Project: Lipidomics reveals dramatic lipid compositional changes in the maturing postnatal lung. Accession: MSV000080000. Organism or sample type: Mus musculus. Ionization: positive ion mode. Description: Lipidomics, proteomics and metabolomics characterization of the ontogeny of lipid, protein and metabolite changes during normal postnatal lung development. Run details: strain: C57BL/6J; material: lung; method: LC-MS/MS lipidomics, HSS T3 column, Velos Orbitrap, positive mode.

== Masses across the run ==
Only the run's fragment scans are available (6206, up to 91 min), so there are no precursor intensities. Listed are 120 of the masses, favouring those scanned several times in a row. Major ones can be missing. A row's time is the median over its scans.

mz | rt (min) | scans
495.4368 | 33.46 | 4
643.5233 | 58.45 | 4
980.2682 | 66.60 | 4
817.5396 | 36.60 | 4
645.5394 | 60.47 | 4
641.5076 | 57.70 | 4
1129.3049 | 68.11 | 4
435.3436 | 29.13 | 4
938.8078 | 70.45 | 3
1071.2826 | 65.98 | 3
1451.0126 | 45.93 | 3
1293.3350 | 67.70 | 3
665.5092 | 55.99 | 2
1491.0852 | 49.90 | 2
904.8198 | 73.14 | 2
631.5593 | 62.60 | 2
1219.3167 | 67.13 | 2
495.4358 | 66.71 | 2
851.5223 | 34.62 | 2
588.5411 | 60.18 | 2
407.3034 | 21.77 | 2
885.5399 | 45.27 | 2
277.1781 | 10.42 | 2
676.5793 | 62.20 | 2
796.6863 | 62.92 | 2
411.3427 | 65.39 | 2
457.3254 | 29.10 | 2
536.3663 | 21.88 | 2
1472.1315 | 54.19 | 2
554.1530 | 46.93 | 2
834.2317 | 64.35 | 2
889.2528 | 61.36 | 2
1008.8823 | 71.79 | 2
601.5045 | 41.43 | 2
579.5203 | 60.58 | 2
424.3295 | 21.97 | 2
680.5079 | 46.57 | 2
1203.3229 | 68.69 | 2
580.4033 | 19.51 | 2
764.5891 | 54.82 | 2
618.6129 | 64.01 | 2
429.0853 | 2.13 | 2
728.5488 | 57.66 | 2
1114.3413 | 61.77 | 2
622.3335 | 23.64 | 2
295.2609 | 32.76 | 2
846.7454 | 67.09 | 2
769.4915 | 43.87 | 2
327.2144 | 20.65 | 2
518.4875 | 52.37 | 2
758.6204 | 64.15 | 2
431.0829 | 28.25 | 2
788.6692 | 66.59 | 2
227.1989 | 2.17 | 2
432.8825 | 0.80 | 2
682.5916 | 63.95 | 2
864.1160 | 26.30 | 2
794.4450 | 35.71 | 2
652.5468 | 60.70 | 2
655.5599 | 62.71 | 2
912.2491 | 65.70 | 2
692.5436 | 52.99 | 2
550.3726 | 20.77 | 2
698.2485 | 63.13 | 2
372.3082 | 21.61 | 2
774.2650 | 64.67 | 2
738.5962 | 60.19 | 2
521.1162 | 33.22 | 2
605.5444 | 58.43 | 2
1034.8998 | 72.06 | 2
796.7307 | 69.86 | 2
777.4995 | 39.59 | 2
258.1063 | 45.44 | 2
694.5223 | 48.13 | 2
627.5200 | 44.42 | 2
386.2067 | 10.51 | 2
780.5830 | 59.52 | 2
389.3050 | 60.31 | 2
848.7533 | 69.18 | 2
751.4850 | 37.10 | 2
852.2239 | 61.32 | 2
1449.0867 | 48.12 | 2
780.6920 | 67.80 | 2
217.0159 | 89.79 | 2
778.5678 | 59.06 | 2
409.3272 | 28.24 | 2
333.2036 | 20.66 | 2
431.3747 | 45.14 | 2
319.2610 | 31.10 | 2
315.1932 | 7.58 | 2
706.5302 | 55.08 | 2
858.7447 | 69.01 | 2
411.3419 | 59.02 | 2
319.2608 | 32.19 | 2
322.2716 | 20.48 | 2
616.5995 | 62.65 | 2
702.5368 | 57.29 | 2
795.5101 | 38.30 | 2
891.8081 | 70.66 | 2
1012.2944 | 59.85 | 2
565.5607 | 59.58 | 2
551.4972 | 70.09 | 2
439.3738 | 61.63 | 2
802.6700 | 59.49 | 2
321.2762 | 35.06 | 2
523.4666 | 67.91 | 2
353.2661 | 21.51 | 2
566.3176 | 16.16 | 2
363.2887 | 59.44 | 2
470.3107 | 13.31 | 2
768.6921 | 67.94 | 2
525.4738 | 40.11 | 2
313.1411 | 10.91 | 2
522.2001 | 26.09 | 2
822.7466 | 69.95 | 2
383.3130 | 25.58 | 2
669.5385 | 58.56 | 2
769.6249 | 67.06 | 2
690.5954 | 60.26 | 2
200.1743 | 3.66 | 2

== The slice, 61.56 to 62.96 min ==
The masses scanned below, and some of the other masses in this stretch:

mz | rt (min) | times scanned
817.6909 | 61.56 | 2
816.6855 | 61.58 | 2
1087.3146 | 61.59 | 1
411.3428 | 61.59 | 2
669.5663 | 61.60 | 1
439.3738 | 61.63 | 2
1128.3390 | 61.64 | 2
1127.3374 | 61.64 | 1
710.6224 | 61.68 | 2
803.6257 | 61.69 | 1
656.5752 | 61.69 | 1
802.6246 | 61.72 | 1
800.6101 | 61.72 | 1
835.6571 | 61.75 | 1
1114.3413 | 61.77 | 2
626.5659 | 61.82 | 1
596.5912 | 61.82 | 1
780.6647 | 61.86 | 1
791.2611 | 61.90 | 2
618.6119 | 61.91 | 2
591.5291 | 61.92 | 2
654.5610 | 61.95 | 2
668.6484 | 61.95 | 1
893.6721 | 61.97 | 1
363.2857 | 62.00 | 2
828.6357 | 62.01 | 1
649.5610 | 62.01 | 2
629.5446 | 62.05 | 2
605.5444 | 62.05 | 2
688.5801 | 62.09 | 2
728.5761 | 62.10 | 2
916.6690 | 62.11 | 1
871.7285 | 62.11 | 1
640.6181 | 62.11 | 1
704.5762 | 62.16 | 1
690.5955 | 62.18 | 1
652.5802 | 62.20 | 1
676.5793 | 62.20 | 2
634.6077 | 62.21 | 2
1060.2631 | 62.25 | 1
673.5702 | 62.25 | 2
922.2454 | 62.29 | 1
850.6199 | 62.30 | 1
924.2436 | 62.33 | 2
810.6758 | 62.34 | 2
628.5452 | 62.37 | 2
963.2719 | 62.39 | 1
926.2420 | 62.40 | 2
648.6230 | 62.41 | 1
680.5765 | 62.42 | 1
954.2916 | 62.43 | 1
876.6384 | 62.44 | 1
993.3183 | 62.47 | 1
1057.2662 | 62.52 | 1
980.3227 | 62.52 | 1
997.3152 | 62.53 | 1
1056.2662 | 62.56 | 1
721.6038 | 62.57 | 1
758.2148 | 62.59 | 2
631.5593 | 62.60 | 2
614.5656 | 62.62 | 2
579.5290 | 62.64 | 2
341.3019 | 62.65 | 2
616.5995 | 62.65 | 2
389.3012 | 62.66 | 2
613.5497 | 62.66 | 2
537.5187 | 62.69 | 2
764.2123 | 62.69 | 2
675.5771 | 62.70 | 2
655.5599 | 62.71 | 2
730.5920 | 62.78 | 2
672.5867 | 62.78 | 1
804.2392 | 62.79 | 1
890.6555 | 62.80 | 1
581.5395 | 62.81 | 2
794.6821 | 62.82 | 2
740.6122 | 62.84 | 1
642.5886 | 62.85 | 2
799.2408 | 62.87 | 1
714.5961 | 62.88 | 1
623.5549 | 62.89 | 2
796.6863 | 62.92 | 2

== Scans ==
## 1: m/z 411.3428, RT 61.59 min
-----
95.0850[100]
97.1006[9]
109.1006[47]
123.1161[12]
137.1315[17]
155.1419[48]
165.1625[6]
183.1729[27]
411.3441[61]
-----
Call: Tentative composition C25H47O4+.
Annotated peaks:
95.0850 = C7H11+
97.1006 = C7H13+
109.1006 = C8H13+
123.1161 = C9H15+
137.1315 = C10H17+
155.1419 = C10H19O+
165.1625 = C12H21+
183.1729 = C12H23O+
411.3441 = C25H47O4+ precursor

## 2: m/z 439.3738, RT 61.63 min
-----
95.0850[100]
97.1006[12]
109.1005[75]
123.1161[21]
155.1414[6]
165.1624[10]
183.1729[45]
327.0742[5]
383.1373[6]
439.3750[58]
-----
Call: Tentative composition C27H51O4+. (p = 0.80).
Annotated peaks:
95.0850 = C7H11+
97.1006 = C7H13+
109.1005 = C8H13+
123.1161 = C9H15+
155.1414 = C10H19O+
165.1624 = C12H21+
183.1729 = C12H23O+
439.3750 = C27H51O4+ precursor

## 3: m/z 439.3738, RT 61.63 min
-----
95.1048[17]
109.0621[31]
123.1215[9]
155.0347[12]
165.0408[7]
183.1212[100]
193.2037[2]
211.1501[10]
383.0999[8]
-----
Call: Tentative composition C27H51O4+. This scan alone may not settle the call. Some main peaks are unassigned, so the spectrum may be mixed.

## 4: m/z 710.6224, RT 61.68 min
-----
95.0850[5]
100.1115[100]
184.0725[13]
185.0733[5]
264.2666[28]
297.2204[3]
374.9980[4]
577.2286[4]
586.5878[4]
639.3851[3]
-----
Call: Candidate ion formulas, none certain: C43H84NO6+, score 0.76. Assuming C43H84NO6+: peaks explained: 586.5878 C40H76NO+, 264.2666 C18H34N+, 95.0850 C7H11+. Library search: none.

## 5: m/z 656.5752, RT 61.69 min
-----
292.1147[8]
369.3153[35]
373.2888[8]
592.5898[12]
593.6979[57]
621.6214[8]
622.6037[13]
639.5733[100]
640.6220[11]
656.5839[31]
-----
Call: Tentative composition C39H78NO6+.

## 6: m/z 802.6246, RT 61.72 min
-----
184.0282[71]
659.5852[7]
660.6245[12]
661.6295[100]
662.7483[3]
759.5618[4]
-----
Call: Tentative composition C45H89NO8P+. (p = 0.59).
Annotated peaks:
184.0282 = C8H9O3P+•
660.6245 = C43H82NO3+

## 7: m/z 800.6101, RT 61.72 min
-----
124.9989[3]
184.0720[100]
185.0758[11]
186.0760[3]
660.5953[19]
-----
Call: Tentative composition C45H87NO8P+. (p = 0.89).
Annotated peaks:
184.0720 = C5H15NO4P+

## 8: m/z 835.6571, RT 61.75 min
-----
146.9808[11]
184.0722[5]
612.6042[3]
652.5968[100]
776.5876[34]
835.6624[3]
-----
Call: Lipid SM 42:2;O2 (C47H93N2O6P, [M+Na]+); chains and positions are not fixed. (p = 0.94).
Annotated peaks:
146.9808 = C2H5NaO4P+
776.5876 = C44H84NNaO6P+ loss of C3H9N
835.6624 = C47H93N2NaO6P+ precursor

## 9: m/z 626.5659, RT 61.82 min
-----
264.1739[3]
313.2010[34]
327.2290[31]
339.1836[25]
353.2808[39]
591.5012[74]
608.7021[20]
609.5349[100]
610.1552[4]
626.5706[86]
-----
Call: Ion formula C38H76NO5+; adduct and structure open. This scan alone may not settle the call.

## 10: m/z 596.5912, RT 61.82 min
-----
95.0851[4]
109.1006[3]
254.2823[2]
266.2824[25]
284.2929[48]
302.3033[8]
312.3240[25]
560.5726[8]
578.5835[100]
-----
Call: Probably Cer 38:0;O2, C38H77NO3, as [M+H]+. (p = 0.77).
Annotated peaks:
266.2824 = C18H36N+
284.2929 = C18H38NO+
302.3033 = C18H40NO2+
312.3240 = C20H42NO+
560.5726 = C38H74NO+ loss of 2 H2O
578.5835 = C38H76NO2+ loss of H2O

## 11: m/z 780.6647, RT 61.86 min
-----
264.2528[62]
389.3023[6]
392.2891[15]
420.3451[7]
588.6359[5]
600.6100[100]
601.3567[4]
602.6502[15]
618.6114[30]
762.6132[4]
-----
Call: Tentative composition C47H90NO7+.

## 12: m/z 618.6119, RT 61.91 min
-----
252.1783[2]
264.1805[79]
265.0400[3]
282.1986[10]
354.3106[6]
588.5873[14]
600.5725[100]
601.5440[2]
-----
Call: Ion formula C41H80NO2+; adduct and structure open. This scan alone may not settle the call. Some main peaks are unassigned, so the spectrum may be mixed.

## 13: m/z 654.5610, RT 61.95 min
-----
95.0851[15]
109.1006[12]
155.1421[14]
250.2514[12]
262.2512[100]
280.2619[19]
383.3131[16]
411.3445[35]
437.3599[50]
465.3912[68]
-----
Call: Tentative composition C39H76NO6+. (p = 0.81).
Annotated peaks:
95.0851 = C7H11+
109.1006 = C8H13+
155.1421 = C10H19O+
250.2514 = C17H32N+
262.2512 = C18H32N+
280.2619 = C18H34NO+
383.3131 = C23H43O4+
411.3445 = C25H47O4+
437.3599 = C27H49O4+
465.3912 = C29H53O4+

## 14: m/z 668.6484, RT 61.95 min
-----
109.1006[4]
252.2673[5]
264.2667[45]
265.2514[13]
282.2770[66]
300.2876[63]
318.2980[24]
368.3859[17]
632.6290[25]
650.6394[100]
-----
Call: Ion C42H86NO4+, likely [M+H]+ of C42H85NO4; structure open. (p = 0.97).
Annotated peaks:
109.1006 = C8H13+
252.2673 = C17H34N+
264.2667 = C18H34N+
265.2514 = C18H33O+
282.2770 = C18H36NO+
300.2876 = C18H38NO2+
318.2980 = C18H40NO3+
368.3859 = C24H50NO+
632.6290 = C42H82NO2+ loss of 2 H2O
650.6394 = C42H84NO3+ loss of H2O

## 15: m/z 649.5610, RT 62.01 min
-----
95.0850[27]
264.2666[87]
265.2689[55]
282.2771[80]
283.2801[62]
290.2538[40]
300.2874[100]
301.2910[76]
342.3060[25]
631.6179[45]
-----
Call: By mass alone: 95.0850 C7H11+. No confident formula. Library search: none.

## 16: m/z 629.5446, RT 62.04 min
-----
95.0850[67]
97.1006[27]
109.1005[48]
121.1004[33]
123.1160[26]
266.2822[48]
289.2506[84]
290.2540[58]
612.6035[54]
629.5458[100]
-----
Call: Tentative composition C41H73O4+. (p = 0.74).
Annotated peaks:
95.0850 = C7H11+
97.1006 = C7H13+
109.1005 = C8H13+
121.1004 = C9H13+
123.1160 = C9H15+
289.2506 = C20H33O+
629.5458 = C41H73O4+ precursor

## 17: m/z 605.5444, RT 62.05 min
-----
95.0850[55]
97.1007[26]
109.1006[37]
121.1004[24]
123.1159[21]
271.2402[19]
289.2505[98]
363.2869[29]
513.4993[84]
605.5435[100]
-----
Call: Candidate ion formulas, none certain: C39H73O4+, score 0.80. Assuming C39H73O4+: fragments: 513.4993 C36H65O+, 363.2869 C23H39O3+, 289.2505 C20H33O+, 271.2402 C20H31+, 123.1159 C9H15+, 121.1004 C9H13+, 109.1006 C8H13+, 97.1007 C7H13+, 95.0850 C7H11+. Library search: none.

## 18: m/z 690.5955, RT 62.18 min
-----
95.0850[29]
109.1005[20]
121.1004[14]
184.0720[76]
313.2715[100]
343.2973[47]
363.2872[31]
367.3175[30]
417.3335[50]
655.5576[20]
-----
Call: Level 3: DG 40:4 | C43H76O5 | [M+NH4]+.
Annotated peaks:
95.0850 = C7H11+
109.1005 = C8H13+
121.1004 = C9H13+
313.2715 = C19H37O3+
343.2973 = C24H39O+
363.2872 = C23H39O3+
367.3175 = C23H43O3+
417.3335 = C27H45O3+

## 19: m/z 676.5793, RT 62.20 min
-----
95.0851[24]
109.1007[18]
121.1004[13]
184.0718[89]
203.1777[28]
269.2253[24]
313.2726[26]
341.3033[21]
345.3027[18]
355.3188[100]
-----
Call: By mass alone: 121.1004 C9H13+, 109.1007 C8H13+, 95.0851 C7H11+. No confident formula. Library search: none.

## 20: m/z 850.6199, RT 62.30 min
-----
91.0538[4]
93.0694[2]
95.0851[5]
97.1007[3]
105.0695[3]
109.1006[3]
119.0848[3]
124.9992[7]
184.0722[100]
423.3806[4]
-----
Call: Ion formula C49H89NO8P+; adduct and structure open. (p = 0.97).
Annotated peaks:
95.0851 = C7H11+
124.9992 = C2H6O4P+
184.0722 = C5H15NO4P+

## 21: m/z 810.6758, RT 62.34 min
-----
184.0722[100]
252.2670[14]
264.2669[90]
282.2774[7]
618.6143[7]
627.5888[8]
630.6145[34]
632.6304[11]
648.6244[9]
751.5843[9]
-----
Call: [M+H]+ of HexCer 18:1;O2/24:1, C48H91NO8 (rule-based lipid annotation).
Annotated peaks:
252.2670 = C17H34N+
264.2669 = C18H34N+
282.2774 = C18H36NO+
618.6143 = C41H80NO2+
627.5888 = C39H79O5+
630.6145 = C42H80NO2+
632.6304 = C42H82NO2+
648.6244 = C42H82NO3+

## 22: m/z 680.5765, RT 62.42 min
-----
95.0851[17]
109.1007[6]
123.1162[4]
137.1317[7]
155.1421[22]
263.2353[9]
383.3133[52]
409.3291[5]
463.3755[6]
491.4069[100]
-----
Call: [M+NH4]+ of TG 38:2, C41H74O6 (rule-based lipid annotation).
Annotated peaks:
95.0851 = C7H11+
109.1007 = C8H13+
123.1162 = C9H15+
137.1317 = C10H17+
155.1421 = C10H19O+
263.2353 = C18H31O+
383.3133 = C23H43O4+
409.3291 = C25H45O4+
463.3755 = C29H51O4+
491.4069 = C31H55O4+

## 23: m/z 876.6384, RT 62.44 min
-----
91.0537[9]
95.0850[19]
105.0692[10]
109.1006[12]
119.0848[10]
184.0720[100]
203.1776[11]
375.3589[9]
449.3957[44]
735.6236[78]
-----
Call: Ion formula C51H91NO8P+; adduct and structure open. (p = 0.92).
Annotated peaks:
91.0537 = C7H7+
95.0850 = C7H11+
105.0692 = C8H9+
109.1006 = C8H13+
119.0848 = C9H11+
184.0720 = C5H15NO4P+
203.1776 = C15H23+
375.3589 = C26H47O+
449.3957 = C29H53O3+
735.6236 = C49H83O4+

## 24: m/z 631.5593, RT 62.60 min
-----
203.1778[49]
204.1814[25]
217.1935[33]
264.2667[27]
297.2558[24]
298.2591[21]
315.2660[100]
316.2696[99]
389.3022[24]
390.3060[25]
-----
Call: Ion formula C41H75O4+; adduct and structure open. (p = 0.96).
Annotated peaks:
203.1778 = C15H23+
217.1935 = C16H25+
297.2558 = C22H33+
315.2660 = C22H35O+
389.3022 = C25H41O3+

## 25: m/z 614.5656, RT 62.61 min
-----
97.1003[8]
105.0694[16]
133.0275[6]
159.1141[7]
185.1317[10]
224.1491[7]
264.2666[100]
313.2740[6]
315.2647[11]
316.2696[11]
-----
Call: Tentative composition C37H76NO5+. (p = 0.56).
Annotated peaks:
97.1003 = C7H13+
105.0694 = C8H9+
185.1317 = C14H17+
224.1491 = C9H22NO5+
264.2666 = C18H34N+
315.2647 = C22H35O+

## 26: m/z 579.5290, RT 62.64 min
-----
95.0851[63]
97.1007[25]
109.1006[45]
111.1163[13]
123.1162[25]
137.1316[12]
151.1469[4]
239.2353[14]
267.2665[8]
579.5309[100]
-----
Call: Tentative composition C37H71O4+.
Annotated peaks:
95.0851 = C7H11+
97.1007 = C7H13+
109.1006 = C8H13+
111.1163 = C8H15+
123.1162 = C9H15+
137.1316 = C10H17+
151.1469 = C11H19+
239.2353 = C16H31O+
267.2665 = C18H35O+
579.5309 = C37H71O4+ precursor

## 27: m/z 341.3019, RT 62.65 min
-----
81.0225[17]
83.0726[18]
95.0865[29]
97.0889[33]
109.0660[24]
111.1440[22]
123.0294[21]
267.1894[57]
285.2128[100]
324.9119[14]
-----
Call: Ion formula C21H41O3+; adduct and structure open. This scan alone may not settle the call. Some main peaks are unassigned, so the spectrum may be mixed.

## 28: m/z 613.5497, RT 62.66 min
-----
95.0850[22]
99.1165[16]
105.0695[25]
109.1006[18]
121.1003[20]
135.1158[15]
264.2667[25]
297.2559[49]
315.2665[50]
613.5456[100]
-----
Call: Candidate ion formulas, none certain: C41H73O3+, score 0.77. Top candidate: [M+H]+ of C41H72O3. Assuming C41H73O3+: assigned product ions: 315.2665 C22H35O+, 297.2559 C22H33+, 135.1158 C10H15+, 121.1003 C9H13+, 109.1006 C8H13+, 105.0695 C8H9+, 99.1165 C7H15+, 95.0850 C7H11+. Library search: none.

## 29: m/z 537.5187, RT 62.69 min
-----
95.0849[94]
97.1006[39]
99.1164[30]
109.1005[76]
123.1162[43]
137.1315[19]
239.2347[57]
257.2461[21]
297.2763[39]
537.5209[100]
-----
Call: Candidate ion formulas, none certain: C35H69O3+, score 0.69. Top candidate: [M+H]+ of C35H68O3. Assuming C35H69O3+: assigned ions: 297.2763 C19H37O2+, 257.2461 C16H33O2+, 239.2347 C16H31O+, 137.1315 C10H17+, 123.1162 C9H15+, 109.1005 C8H13+, 99.1164 C7H15+, 97.1006 C7H13+, 95.0849 C7H11+. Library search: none.

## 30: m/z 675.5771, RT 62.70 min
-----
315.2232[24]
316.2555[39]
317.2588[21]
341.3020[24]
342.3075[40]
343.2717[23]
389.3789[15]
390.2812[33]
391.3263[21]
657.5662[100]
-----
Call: Tentative composition C43H77O5+. The selected precursor is its M+2 isotope peak.

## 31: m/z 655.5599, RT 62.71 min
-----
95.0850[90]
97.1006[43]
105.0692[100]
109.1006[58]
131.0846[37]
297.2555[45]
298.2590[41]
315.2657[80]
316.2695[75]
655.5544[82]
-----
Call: By mass alone: 131.0846 C10H11+, 109.1006 C8H13+, 105.0692 C8H9+, 97.1006 C7H13+, 95.0850 C7H11+. No confident formula. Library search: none.

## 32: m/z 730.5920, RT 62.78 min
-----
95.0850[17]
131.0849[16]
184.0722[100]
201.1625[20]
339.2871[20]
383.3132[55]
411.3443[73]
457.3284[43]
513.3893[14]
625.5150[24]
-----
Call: Lipid: TG 42:5 (C45H76O6, [M+NH4]+).
Annotated peaks:
95.0850 = C7H11+
131.0849 = C10H11+
201.1625 = C15H21+
339.2871 = C21H39O3+
383.3132 = C23H43O4+
411.3443 = C25H47O4+
457.3284 = C29H45O4+
513.3893 = C33H53O4+
625.5150 = C41H69O4+

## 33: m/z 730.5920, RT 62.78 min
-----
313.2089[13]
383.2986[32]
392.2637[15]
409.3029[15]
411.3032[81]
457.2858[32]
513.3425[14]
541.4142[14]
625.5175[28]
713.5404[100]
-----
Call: Tentative composition C45H80NO6+. This scan alone may not settle the call. Some main peaks are unassigned, so the spectrum may be mixed.

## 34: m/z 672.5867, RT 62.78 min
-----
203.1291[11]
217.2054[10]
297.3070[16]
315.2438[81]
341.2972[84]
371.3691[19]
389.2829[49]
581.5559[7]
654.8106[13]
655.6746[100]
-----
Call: Tentative composition C43H78NO4+. This scan alone may not settle the call. Some main peaks are unassigned, so the spectrum may be mixed.

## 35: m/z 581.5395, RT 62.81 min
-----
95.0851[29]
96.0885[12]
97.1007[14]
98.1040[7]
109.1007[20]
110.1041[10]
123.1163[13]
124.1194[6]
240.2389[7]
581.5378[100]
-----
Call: By mass alone: 123.1163 C9H15+, 109.1007 C8H13+, 97.1007 C7H13+, 95.0851 C7H11+. No confident formula. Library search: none.

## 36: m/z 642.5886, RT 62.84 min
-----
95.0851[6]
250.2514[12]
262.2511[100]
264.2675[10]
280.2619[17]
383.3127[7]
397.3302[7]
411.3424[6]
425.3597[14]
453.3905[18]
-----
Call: By mass alone: 95.0851 C7H11+. Candidate ion formulas, none certain: C41H76N3O2+, score 0.08. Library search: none.

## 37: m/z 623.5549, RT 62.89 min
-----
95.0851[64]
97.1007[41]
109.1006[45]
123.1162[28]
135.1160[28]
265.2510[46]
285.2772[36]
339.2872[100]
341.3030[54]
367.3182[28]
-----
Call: Tentative composition C39H75O5+.
Annotated peaks:
95.0851 = C7H11+
97.1007 = C7H13+
109.1006 = C8H13+
123.1162 = C9H15+
135.1160 = C10H15+
265.2510 = C18H33O+
285.2772 = C18H37O2+
339.2872 = C21H39O3+
341.3030 = C21H41O3+
367.3182 = C23H43O3+

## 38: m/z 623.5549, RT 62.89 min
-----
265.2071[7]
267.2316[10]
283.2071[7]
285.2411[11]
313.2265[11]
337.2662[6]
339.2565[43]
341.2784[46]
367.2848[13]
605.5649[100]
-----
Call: Ion formula C39H75O5+; adduct and structure open. This scan alone may not settle the call. Some main peaks are unassigned, so the spectrum may be mixed.

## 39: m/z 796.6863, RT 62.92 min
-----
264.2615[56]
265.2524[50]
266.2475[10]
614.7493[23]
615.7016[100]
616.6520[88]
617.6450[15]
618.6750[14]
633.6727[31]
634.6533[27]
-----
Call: Tentative composition C48H92NO7+. The selected precursor is its M+2 isotope peak.

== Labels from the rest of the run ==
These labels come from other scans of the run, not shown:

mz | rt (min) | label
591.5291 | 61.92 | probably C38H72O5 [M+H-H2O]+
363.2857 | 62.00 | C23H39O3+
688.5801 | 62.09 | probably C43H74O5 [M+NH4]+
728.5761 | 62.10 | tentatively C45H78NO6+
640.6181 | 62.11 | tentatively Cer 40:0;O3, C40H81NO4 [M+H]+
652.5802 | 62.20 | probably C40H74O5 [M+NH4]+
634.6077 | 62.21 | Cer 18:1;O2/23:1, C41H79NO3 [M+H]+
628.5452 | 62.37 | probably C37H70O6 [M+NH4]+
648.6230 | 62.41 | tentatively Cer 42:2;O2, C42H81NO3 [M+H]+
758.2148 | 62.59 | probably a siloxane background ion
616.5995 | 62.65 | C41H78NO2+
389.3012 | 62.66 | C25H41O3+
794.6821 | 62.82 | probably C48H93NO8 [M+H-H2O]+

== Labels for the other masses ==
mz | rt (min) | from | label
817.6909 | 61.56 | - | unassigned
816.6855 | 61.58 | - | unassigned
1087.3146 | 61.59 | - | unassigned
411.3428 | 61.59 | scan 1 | tentatively C25H47O4+
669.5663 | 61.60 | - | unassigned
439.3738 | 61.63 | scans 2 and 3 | tentatively C27H51O4+
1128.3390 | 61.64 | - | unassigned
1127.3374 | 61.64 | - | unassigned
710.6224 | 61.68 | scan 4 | unassigned
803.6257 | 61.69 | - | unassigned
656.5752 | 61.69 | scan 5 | tentatively C39H78NO6+
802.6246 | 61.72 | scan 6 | tentatively C45H89NO8P+
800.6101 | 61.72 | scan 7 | tentatively C45H87NO8P+
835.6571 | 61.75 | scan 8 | SM 42:2;O2, C47H93N2O6P [M+Na]+
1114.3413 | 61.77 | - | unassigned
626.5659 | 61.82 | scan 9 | probably C38H76NO5+
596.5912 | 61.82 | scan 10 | likely Cer 38:0;O2, C38H77NO3 [M+H]+
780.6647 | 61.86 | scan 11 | tentatively C47H90NO7+
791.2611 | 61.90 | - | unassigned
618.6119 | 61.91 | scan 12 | probably C41H80NO2+ (the spectrum may be mixed)
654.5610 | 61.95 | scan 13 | tentatively C39H76NO6+
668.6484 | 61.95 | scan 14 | probably C42H85NO4 [M+H]+
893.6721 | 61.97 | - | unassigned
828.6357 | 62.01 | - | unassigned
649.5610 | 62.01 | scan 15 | unassigned
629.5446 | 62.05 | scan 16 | tentatively C41H73O4+
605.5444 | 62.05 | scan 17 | unassigned
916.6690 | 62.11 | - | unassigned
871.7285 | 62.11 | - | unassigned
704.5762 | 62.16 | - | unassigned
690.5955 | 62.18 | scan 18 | DG 40:4, C43H76O5 [M+NH4]+
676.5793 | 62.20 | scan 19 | unassigned
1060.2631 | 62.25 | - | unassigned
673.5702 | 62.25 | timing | probably [M+H]+ of the molecule that gives 690.5955 (DG 40:4)
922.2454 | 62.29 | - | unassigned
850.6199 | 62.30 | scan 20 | C49H89NO8P+
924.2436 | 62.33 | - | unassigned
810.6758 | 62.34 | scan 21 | HexCer 18:1;O2/24:1, C48H91NO8 [M+H]+
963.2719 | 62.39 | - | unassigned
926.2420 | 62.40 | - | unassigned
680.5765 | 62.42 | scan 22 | TG 38:2, C41H74O6 [M+NH4]+
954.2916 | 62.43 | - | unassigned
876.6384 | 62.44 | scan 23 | C51H91NO8P+
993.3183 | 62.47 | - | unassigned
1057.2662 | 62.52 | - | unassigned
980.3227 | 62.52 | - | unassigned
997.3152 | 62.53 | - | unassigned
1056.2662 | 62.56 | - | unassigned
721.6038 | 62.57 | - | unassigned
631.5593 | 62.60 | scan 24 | C41H75O4+
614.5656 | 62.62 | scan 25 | tentatively C37H76NO5+
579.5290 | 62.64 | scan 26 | tentatively C37H71O4+
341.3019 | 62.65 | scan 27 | probably C21H41O3+ (the spectrum may be mixed)
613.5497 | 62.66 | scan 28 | unassigned
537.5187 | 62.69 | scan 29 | unassigned
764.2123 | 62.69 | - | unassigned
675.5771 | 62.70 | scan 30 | perhaps an isotope peak of C43H77O5+
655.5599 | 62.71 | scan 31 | unassigned
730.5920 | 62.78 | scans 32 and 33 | TG 42:5, C45H76O6 [M+NH4]+
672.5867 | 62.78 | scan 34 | tentatively C43H78NO4+ (the spectrum may be mixed)
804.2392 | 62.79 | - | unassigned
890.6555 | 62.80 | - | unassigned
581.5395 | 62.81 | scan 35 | unassigned
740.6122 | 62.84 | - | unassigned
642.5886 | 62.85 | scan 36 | unassigned
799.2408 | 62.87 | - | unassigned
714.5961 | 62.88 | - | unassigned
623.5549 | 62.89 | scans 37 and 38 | tentatively C39H75O5+
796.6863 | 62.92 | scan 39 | perhaps an isotope peak of C48H92NO7+

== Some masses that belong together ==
- At 62.18 min, 2 masses probably come from one molecule, DG 40:4 (C43H76O5): 690.5955 [M+NH4]+ and 673.5702 [M+H]+.